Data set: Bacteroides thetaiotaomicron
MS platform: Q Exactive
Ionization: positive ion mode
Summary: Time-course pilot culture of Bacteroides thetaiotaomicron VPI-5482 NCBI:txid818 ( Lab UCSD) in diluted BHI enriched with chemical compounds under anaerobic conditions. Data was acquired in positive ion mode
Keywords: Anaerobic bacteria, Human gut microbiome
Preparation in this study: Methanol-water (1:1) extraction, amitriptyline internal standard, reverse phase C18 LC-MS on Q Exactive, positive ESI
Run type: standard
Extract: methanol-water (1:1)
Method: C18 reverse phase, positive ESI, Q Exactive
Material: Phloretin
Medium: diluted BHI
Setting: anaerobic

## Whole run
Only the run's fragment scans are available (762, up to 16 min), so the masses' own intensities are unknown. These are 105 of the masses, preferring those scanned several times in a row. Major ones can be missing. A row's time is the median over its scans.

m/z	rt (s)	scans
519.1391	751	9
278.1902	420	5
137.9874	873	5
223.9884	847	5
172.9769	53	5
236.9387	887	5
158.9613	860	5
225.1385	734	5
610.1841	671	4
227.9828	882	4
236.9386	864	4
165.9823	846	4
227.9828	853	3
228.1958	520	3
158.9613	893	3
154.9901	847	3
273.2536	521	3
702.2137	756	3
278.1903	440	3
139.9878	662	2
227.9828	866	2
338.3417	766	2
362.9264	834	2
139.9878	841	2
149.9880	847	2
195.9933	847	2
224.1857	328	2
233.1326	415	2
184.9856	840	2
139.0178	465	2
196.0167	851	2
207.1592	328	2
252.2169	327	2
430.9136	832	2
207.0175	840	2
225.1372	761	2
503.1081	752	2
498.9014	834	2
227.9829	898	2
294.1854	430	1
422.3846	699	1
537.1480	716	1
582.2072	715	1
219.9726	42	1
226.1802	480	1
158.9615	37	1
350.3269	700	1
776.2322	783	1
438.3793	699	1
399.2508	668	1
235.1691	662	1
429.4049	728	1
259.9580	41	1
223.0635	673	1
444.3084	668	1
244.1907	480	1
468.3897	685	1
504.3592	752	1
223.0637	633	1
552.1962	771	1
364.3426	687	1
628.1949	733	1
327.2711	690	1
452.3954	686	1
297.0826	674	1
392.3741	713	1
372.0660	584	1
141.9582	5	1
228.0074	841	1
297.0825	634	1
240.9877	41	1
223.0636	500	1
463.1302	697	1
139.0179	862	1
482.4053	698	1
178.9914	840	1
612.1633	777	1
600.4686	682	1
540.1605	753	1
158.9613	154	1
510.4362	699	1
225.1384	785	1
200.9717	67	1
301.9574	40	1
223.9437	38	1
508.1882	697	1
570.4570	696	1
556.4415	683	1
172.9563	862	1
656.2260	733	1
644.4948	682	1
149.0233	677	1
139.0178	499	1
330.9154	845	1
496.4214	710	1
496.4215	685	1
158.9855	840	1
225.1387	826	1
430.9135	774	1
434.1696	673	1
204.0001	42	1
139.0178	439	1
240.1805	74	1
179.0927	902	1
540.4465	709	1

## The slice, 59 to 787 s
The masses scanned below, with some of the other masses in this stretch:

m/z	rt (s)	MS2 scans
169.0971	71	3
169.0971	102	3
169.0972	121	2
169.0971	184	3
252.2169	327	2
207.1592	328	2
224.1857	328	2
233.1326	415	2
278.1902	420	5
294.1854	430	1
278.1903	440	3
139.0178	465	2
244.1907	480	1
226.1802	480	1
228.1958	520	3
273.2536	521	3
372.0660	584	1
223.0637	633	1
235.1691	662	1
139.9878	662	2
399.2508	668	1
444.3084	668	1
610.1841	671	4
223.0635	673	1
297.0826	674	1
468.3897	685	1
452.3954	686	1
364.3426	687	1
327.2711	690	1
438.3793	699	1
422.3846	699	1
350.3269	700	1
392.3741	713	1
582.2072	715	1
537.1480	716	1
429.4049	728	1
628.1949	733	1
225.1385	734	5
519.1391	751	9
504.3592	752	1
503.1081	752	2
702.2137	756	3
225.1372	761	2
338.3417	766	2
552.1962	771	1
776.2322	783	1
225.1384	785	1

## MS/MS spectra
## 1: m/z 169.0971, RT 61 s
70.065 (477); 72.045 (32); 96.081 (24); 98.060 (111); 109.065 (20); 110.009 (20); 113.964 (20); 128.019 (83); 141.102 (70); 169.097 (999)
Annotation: Composition C8H13N2O2+; not identified further. (p = 1.00). Likely class: Carboxylic acids and derivatives.
Peak assignments:
  169.097: C8H13N2O2+ (precursor)
  141.102: C7H13N2O+ loss of CO
  109.065: C7H9O+ loss of CH4N2O
  98.060: C5H8NO+ loss of C3H5NO
  96.081: C6H10N+ loss of C2H3NO2
  72.045: C3H6NO+ loss of C5H7NO
  70.065: C4H8N+ loss of C4H5NO2

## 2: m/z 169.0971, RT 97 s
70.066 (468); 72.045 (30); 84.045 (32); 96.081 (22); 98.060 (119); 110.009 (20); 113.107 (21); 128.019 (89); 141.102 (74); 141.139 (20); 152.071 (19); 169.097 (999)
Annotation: Composition C8H13N2O2+; not identified further. (p = 1.00). Likely class: Carboxylic acids and derivatives.
Peak assignments:
  169.097: C8H13N2O2+ (precursor)
  152.071: C8H10NO2+ loss of NH3
  141.102: C7H13N2O+ loss of CO
  113.107: C6H13N2+ loss of C2O2
  98.060: C5H8NO+ loss of C3H5NO
  96.081: C6H10N+ loss of C2H3NO2
  84.045: C4H6NO+ loss of C4H7NO
  72.045: C3H6NO+ loss of C5H7NO
  70.066: C4H8N+ loss of C4H5NO2

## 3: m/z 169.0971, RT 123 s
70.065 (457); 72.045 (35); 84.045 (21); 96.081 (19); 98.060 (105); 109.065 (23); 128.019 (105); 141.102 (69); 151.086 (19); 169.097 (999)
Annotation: Composition C8H13N2O2+; not identified further. (p = 1.00). Likely class: Carboxylic acids and derivatives.
Peak assignments:
  169.097: C8H13N2O2+ (precursor)
  151.086: C8H11N2O+ loss of H2O
  141.102: C7H13N2O+ loss of CO
  109.065: C7H9O+ loss of CH4N2O
  98.060: C5H8NO+ loss of C3H5NO
  96.081: C6H10N+ loss of C2H3NO2
  84.045: C4H6NO+ loss of C4H7NO
  72.045: C3H6NO+ loss of C5H7NO
  70.065: C4H8N+ loss of C4H5NO2

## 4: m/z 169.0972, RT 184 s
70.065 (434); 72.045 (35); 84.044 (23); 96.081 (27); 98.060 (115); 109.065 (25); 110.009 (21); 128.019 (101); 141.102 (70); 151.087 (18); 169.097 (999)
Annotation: Composition C8H13N2O2+; not identified further. (p = 1.00). Likely class: Carboxylic acids and derivatives.
Peak assignments:
  169.097: C8H13N2O2+ (precursor)
  151.087: C8H11N2O+ loss of H2O
  141.102: C7H13N2O+ loss of CO
  109.065: C7H9O+ loss of CH4N2O
  98.060: C5H8NO+ loss of C3H5NO
  96.081: C6H10N+ loss of C2H3NO2
  84.044: C4H6NO+ loss of C4H7NO
  72.045: C3H6NO+ loss of C5H7NO
  70.065: C4H8N+ loss of C4H5NO2

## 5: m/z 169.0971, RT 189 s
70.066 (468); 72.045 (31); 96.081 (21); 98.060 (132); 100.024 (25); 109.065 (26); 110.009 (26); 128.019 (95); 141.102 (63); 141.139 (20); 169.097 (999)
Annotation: Composition C8H13N2O2+; not identified further. (p = 1.00). Likely class: Carboxylic acids and derivatives.
Peak assignments:
  169.097: C8H13N2O2+ (precursor)
  141.102: C7H13N2O+ loss of CO
  109.065: C7H9O+ loss of CH4N2O
  98.060: C5H8NO+ loss of C3H5NO
  96.081: C6H10N+ loss of C2H3NO2
  72.045: C3H6NO+ loss of C5H7NO
  70.066: C4H8N+ loss of C4H5NO2

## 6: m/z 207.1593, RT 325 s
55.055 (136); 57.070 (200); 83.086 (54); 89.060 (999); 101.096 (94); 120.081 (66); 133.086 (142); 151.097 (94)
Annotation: Composition C10H23O4+; not identified further. (p = 1.00). Likely class: Organooxygen compounds.
Peak assignments:
  151.097: C6H15O4+ loss of C4H8
  133.086: C6H13O3+ loss of C4H10O
  101.096: C6H13O+
  89.060: C4H9O2+
  83.086: C6H11+
  57.070: C4H9+
  55.055: C4H7+

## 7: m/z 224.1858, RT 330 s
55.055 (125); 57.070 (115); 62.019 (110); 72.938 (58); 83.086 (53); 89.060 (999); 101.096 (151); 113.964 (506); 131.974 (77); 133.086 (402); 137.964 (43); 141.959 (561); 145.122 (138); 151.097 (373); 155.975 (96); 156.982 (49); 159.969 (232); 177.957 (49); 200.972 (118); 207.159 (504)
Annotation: Triethylene glycol monobutyl ether, CCCCOCCOCCOCCO; C10H22O4, [M+NH4]+. No standard was run. (p = 0.99). Likely class: Organooxygen compounds.
Structure candidates for C10H22O4 [M+NH4]+, most likely first:
  Triethylene glycol monobutyl ether, CCCCOCCOCCOCCO: 0.99
  not listed: 0.01
Peak assignments:
  207.159: C10H23O4+ loss of NH3
  151.097: C6H15O4+ (*OCCOCCOCCO)
  145.122: C8H17O2+ (*CCOCCOCCCC)
  101.096: C6H13O+ (*CCOCCCC)
  89.060: C4H9O2+ (*CCOCCO)
  83.086: C6H11+
  57.070: C4H9+ (*CCCC)
  55.055: C4H7+

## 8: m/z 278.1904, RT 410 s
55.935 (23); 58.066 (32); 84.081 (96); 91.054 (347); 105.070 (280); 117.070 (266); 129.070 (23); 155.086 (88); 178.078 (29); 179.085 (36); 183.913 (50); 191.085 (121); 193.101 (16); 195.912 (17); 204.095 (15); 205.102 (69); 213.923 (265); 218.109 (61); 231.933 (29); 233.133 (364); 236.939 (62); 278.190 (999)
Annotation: Composition C20H24N+; not identified further. (p = 1.00). Likely class: Dibenzocycloheptenes.
Peak assignments:
  278.190: C20H24N+ (precursor)
  233.133: C18H17+ loss of C2H7N
  218.109: C17H14+•
  205.102: C16H13+ loss of C4H11N
  193.101: C15H13+ loss of C5H11N
  191.085: C15H11+ loss of C5H13N
  179.085: C14H11+ loss of C6H13N
  155.086: C12H11+
  129.070: C10H9+
  117.070: C9H9+
  105.070: C8H9+
  91.054: C7H7+
  84.081: C5H10N+
  58.066: C3H8N+

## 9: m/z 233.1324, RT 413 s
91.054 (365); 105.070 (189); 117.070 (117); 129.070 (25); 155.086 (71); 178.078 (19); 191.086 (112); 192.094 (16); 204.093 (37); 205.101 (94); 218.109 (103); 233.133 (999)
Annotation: Composition C18H17+; not identified further. (p = 1.00).
Peak assignments:
  233.133: C18H17+ (precursor)
  218.109: C17H14+•
  205.101: C16H13+ loss of C2H4
  204.093: C16H12+•
  191.086: C15H11+ loss of C3H6
  155.086: C12H11+ loss of C6H6
  129.070: C10H9+
  117.070: C9H9+
  105.070: C8H9+
  91.054: C7H7+

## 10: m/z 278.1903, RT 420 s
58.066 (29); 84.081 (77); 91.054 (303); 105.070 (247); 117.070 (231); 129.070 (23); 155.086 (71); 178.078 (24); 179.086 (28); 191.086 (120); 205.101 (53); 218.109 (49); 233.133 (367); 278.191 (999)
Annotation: [M+H]+, C20H23N, c1ccc2c(c1)CCc1ccccc1C2=CCCN(C)C, Amitriptyline [level 2]. Compound class: Dibenzocycloheptenes.
Peak assignments:
  278.191: C20H24N+ (precursor)
  233.133: C18H17+ loss of C2H7N
  218.109: C17H14+•
  205.101: C16H13+ (*C=C1c2ccccc2CCc2ccccc21)
  191.086: C15H11+ loss of C5H13N
  179.086: C14H11+ loss of C6H13N
  155.086: C12H11+
  129.070: C10H9+
  117.070: C9H9+
  105.070: C8H9+
  91.054: C7H7+ benzyl/tropylium
  84.081: C5H10N+
  58.066: C3H8N+ dimethyliminium

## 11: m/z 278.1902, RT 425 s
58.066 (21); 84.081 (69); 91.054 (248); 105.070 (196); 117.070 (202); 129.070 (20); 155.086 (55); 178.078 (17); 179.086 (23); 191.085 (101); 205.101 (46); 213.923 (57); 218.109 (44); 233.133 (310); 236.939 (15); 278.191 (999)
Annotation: C20H23N, seen as [M+H]+. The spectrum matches Amitriptyline, CN(C)CCC=C1c2ccccc2CCc2ccccc21 (MSI level 2). (Dibenzocycloheptenes).
Peak assignments:
  278.191: C20H24N+ (precursor)
  233.133: C18H17+ loss of C2H7N
  218.109: C17H14+•
  205.101: C16H13+ (*C=C1c2ccccc2CCc2ccccc21)
  191.085: C15H11+ loss of C5H13N
  179.086: C14H11+ loss of C6H13N
  155.086: C12H11+
  129.070: C10H9+
  117.070: C9H9+
  105.070: C8H9+
  91.054: C7H7+ benzyl/tropylium
  84.081: C5H10N+
  58.066: C3H8N+ dimethyliminium

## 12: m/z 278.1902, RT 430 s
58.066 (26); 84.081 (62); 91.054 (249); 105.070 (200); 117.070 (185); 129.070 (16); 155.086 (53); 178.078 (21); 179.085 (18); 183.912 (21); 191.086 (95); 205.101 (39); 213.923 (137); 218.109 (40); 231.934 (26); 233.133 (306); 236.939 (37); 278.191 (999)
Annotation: Composition C20H24N+; not identified further. (p = 1.00). Likely class: Dibenzocycloheptenes.
Peak assignments:
  278.191: C20H24N+ (precursor)
  233.133: C18H17+ loss of C2H7N
  218.109: C17H14+•
  205.101: C16H13+ loss of C4H11N
  191.086: C15H11+ loss of C5H13N
  179.085: C14H11+ loss of C6H13N
  155.086: C12H11+
  129.070: C10H9+
  117.070: C9H9+
  105.070: C8H9+
  91.054: C7H7+
  84.081: C5H10N+
  58.066: C3H8N+

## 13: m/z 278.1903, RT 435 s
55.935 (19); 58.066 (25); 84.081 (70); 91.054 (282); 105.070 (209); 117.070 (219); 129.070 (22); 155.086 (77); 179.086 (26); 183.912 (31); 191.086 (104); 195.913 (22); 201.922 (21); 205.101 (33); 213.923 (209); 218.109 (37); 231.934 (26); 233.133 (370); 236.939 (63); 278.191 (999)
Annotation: Composition C20H24N+; not identified further. (p = 1.00). Likely class: Dibenzocycloheptenes.
Peak assignments:
  278.191: C20H24N+ (precursor)
  233.133: C18H17+ loss of C2H7N
  218.109: C17H14+•
  205.101: C16H13+ loss of C4H11N
  191.086: C15H11+ loss of C5H13N
  179.086: C14H11+ loss of C6H13N
  155.086: C12H11+
  129.070: C10H9+
  117.070: C9H9+
  105.070: C8H9+
  91.054: C7H7+
  84.081: C5H10N+
  58.066: C3H8N+

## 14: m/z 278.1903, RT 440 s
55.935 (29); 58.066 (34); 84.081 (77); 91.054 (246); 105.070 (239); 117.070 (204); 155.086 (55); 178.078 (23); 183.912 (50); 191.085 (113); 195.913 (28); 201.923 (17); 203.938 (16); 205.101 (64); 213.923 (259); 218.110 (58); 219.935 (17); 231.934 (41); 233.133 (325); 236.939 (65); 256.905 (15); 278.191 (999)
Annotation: Composition C20H24N+; not identified further. (p = 1.00). Likely class: Dibenzocycloheptenes.
Peak assignments:
  278.191: C20H24N+ (precursor)
  233.133: C18H17+ loss of C2H7N
  218.110: C17H14+•
  205.101: C16H13+ loss of C4H11N
  191.085: C15H11+ loss of C5H13N
  155.086: C12H11+
  117.070: C9H9+
  105.070: C8H9+
  91.054: C7H7+
  84.081: C5H10N+
  58.066: C3H8N+

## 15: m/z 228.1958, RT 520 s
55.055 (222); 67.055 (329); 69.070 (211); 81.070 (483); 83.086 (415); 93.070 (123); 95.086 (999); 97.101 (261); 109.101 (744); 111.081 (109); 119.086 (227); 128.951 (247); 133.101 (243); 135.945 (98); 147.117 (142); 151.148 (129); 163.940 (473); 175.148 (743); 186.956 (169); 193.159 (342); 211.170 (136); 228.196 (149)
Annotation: Composition C13H26NO2+; not identified further. (p = 1.00). Likely class: Fatty Acyls.
Peak assignments:
  228.196: C13H26NO2+ (precursor)
  211.170: C13H23O2+ loss of NH3
  193.159: C13H21O+ loss of H2O + NH3
  175.148: C13H19+ loss of 2 H2O + NH3
  151.148: C11H19+ loss of C2H7NO2
  147.117: C11H15+
  133.101: C10H13+
  119.086: C9H11+
  111.081: C7H11O+
  109.101: C8H13+
  97.101: C7H13+
  95.086: C7H11+
  93.070: C7H9+
  83.086: C6H11+
  81.070: C6H9+
  69.070: C5H9+
  67.055: C5H7+
  55.055: C4H7+

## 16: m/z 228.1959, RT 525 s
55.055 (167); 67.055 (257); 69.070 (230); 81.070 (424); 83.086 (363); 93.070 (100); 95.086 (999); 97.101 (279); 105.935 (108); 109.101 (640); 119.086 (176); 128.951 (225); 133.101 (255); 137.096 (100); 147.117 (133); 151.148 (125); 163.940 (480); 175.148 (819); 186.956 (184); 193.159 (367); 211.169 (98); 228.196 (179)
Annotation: Composition C13H26NO2+; not identified further. (p = 1.00). Likely class: Fatty Acyls.
Peak assignments:
  228.196: C13H26NO2+ (precursor)
  211.169: C13H23O2+ loss of NH3
  193.159: C13H21O+ loss of H2O + NH3
  175.148: C13H19+ loss of 2 H2O + NH3
  151.148: C11H19+ loss of C2H7NO2
  147.117: C11H15+
  133.101: C10H13+
  119.086: C9H11+
  109.101: C8H13+
  97.101: C7H13+
  95.086: C7H11+
  93.070: C7H9+
  83.086: C6H11+
  81.070: C6H9+
  69.070: C5H9+
  67.055: C5H7+
  55.055: C4H7+

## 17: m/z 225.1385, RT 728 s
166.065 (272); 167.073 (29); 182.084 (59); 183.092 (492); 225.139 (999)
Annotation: Ion C15H17N2+, likely [M+H]+ of C15H16N2; structure open. (p = 0.99).
Peak assignments:
  225.139: C15H17N2+ (precursor)
  183.092: C12H11N2+ loss of C3H6
  182.084: C12H10N2+•
  166.065: C12H8N+ loss of C3H9N

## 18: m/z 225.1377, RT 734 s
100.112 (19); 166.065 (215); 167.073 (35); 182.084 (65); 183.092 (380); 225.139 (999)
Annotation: Ion C15H17N2+, likely [M+H]+ of C15H16N2; structure open. (p = 0.99).
Peak assignments:
  225.139: C15H17N2+ (precursor)
  183.092: C12H11N2+ loss of C3H6
  182.084: C12H10N2+•
  166.065: C12H8N+ loss of C3H9N

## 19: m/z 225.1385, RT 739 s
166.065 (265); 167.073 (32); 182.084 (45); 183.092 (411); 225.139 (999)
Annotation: Ion C15H17N2+, likely [M+H]+ of C15H16N2; structure open. (p = 0.99).
Peak assignments:
  225.139: C15H17N2+ (precursor)
  183.092: C12H11N2+ loss of C3H6
  182.084: C12H10N2+•
  166.065: C12H8N+ loss of C3H9N

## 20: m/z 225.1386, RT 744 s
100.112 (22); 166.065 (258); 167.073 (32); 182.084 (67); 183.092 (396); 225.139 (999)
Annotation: Ion C15H17N2+, likely [M+H]+ of C15H16N2; structure open. (p = 0.99).
Peak assignments:
  225.139: C15H17N2+ (precursor)
  183.092: C12H11N2+ loss of C3H6
  182.084: C12H10N2+•
  166.065: C12H8N+ loss of C3H9N

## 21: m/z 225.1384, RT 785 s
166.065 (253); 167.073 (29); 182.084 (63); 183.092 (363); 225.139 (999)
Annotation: Ion C15H17N2+, likely [M+H]+ of C15H16N2; structure open. (p = 0.99).
Peak assignments:
  225.139: C15H17N2+ (precursor)
  183.092: C12H11N2+ loss of C3H6
  182.084: C12H10N2+•
  166.065: C12H8N+ loss of C3H9N

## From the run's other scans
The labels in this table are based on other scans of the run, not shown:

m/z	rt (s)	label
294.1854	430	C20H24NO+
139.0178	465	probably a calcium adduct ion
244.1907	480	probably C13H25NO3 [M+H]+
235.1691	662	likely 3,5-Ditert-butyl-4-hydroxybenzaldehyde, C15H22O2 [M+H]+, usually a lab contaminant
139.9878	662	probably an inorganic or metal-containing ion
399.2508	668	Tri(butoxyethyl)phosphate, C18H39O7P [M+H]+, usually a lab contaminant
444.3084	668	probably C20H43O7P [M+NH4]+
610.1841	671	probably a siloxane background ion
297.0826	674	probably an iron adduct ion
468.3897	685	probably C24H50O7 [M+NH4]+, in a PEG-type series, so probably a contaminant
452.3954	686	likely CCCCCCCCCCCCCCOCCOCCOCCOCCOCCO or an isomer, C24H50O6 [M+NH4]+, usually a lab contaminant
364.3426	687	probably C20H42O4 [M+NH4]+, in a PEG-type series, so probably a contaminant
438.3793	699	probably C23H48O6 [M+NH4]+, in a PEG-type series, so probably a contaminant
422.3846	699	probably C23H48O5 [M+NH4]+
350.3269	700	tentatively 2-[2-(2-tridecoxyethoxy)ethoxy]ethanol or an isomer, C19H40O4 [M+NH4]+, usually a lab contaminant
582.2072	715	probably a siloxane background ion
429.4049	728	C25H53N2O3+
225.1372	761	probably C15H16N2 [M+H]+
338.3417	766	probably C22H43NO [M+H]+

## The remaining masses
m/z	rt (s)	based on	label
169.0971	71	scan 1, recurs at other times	C8H13N2O2+ (perhaps background, or a peak's tail)
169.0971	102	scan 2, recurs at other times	C8H13N2O2+ (perhaps background, or a peak's tail)
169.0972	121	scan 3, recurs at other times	C8H13N2O2+ (perhaps background, or a peak's tail)
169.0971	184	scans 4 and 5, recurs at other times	C8H13N2O2+ (perhaps background, or a peak's tail)
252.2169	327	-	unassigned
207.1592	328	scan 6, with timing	probably [M+H]+ of the molecule that gives 224.1857 (Triethylene glycol monobutyl ether), usually a lab contaminant
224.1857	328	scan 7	Triethylene glycol monobutyl ether, C10H22O4 [M+NH4]+, usually a lab contaminant
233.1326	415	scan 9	C18H17+
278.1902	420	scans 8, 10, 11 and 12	putatively Amitriptyline, C20H23N [M+H]+
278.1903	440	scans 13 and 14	C20H24N+
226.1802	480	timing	probably [M+H-H2O]+ of the molecule that gives 244.1907 (C13H25NO3)
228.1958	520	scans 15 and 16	C13H26NO2+
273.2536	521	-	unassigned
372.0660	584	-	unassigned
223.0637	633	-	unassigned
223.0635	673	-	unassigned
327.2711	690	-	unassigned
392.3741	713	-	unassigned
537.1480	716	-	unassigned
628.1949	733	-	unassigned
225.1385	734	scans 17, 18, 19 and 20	probably C15H16N2 [M+H]+
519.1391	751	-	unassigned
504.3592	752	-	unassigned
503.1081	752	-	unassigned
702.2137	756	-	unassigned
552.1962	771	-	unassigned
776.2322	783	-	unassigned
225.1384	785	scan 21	probably C15H16N2 [M+H]+

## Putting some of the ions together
- At 328 s, 2 masses probably come from one molecule, Triethylene glycol monobutyl ether (C10H22O4), usually a lab contaminant: 224.1857 [M+NH4]+ and 207.1592 [M+H]+.
- At 480 s, 2 masses probably come from one molecule, C13H25NO3: 244.1907 [M+H]+ and 226.1802 [M+H-H2O]+.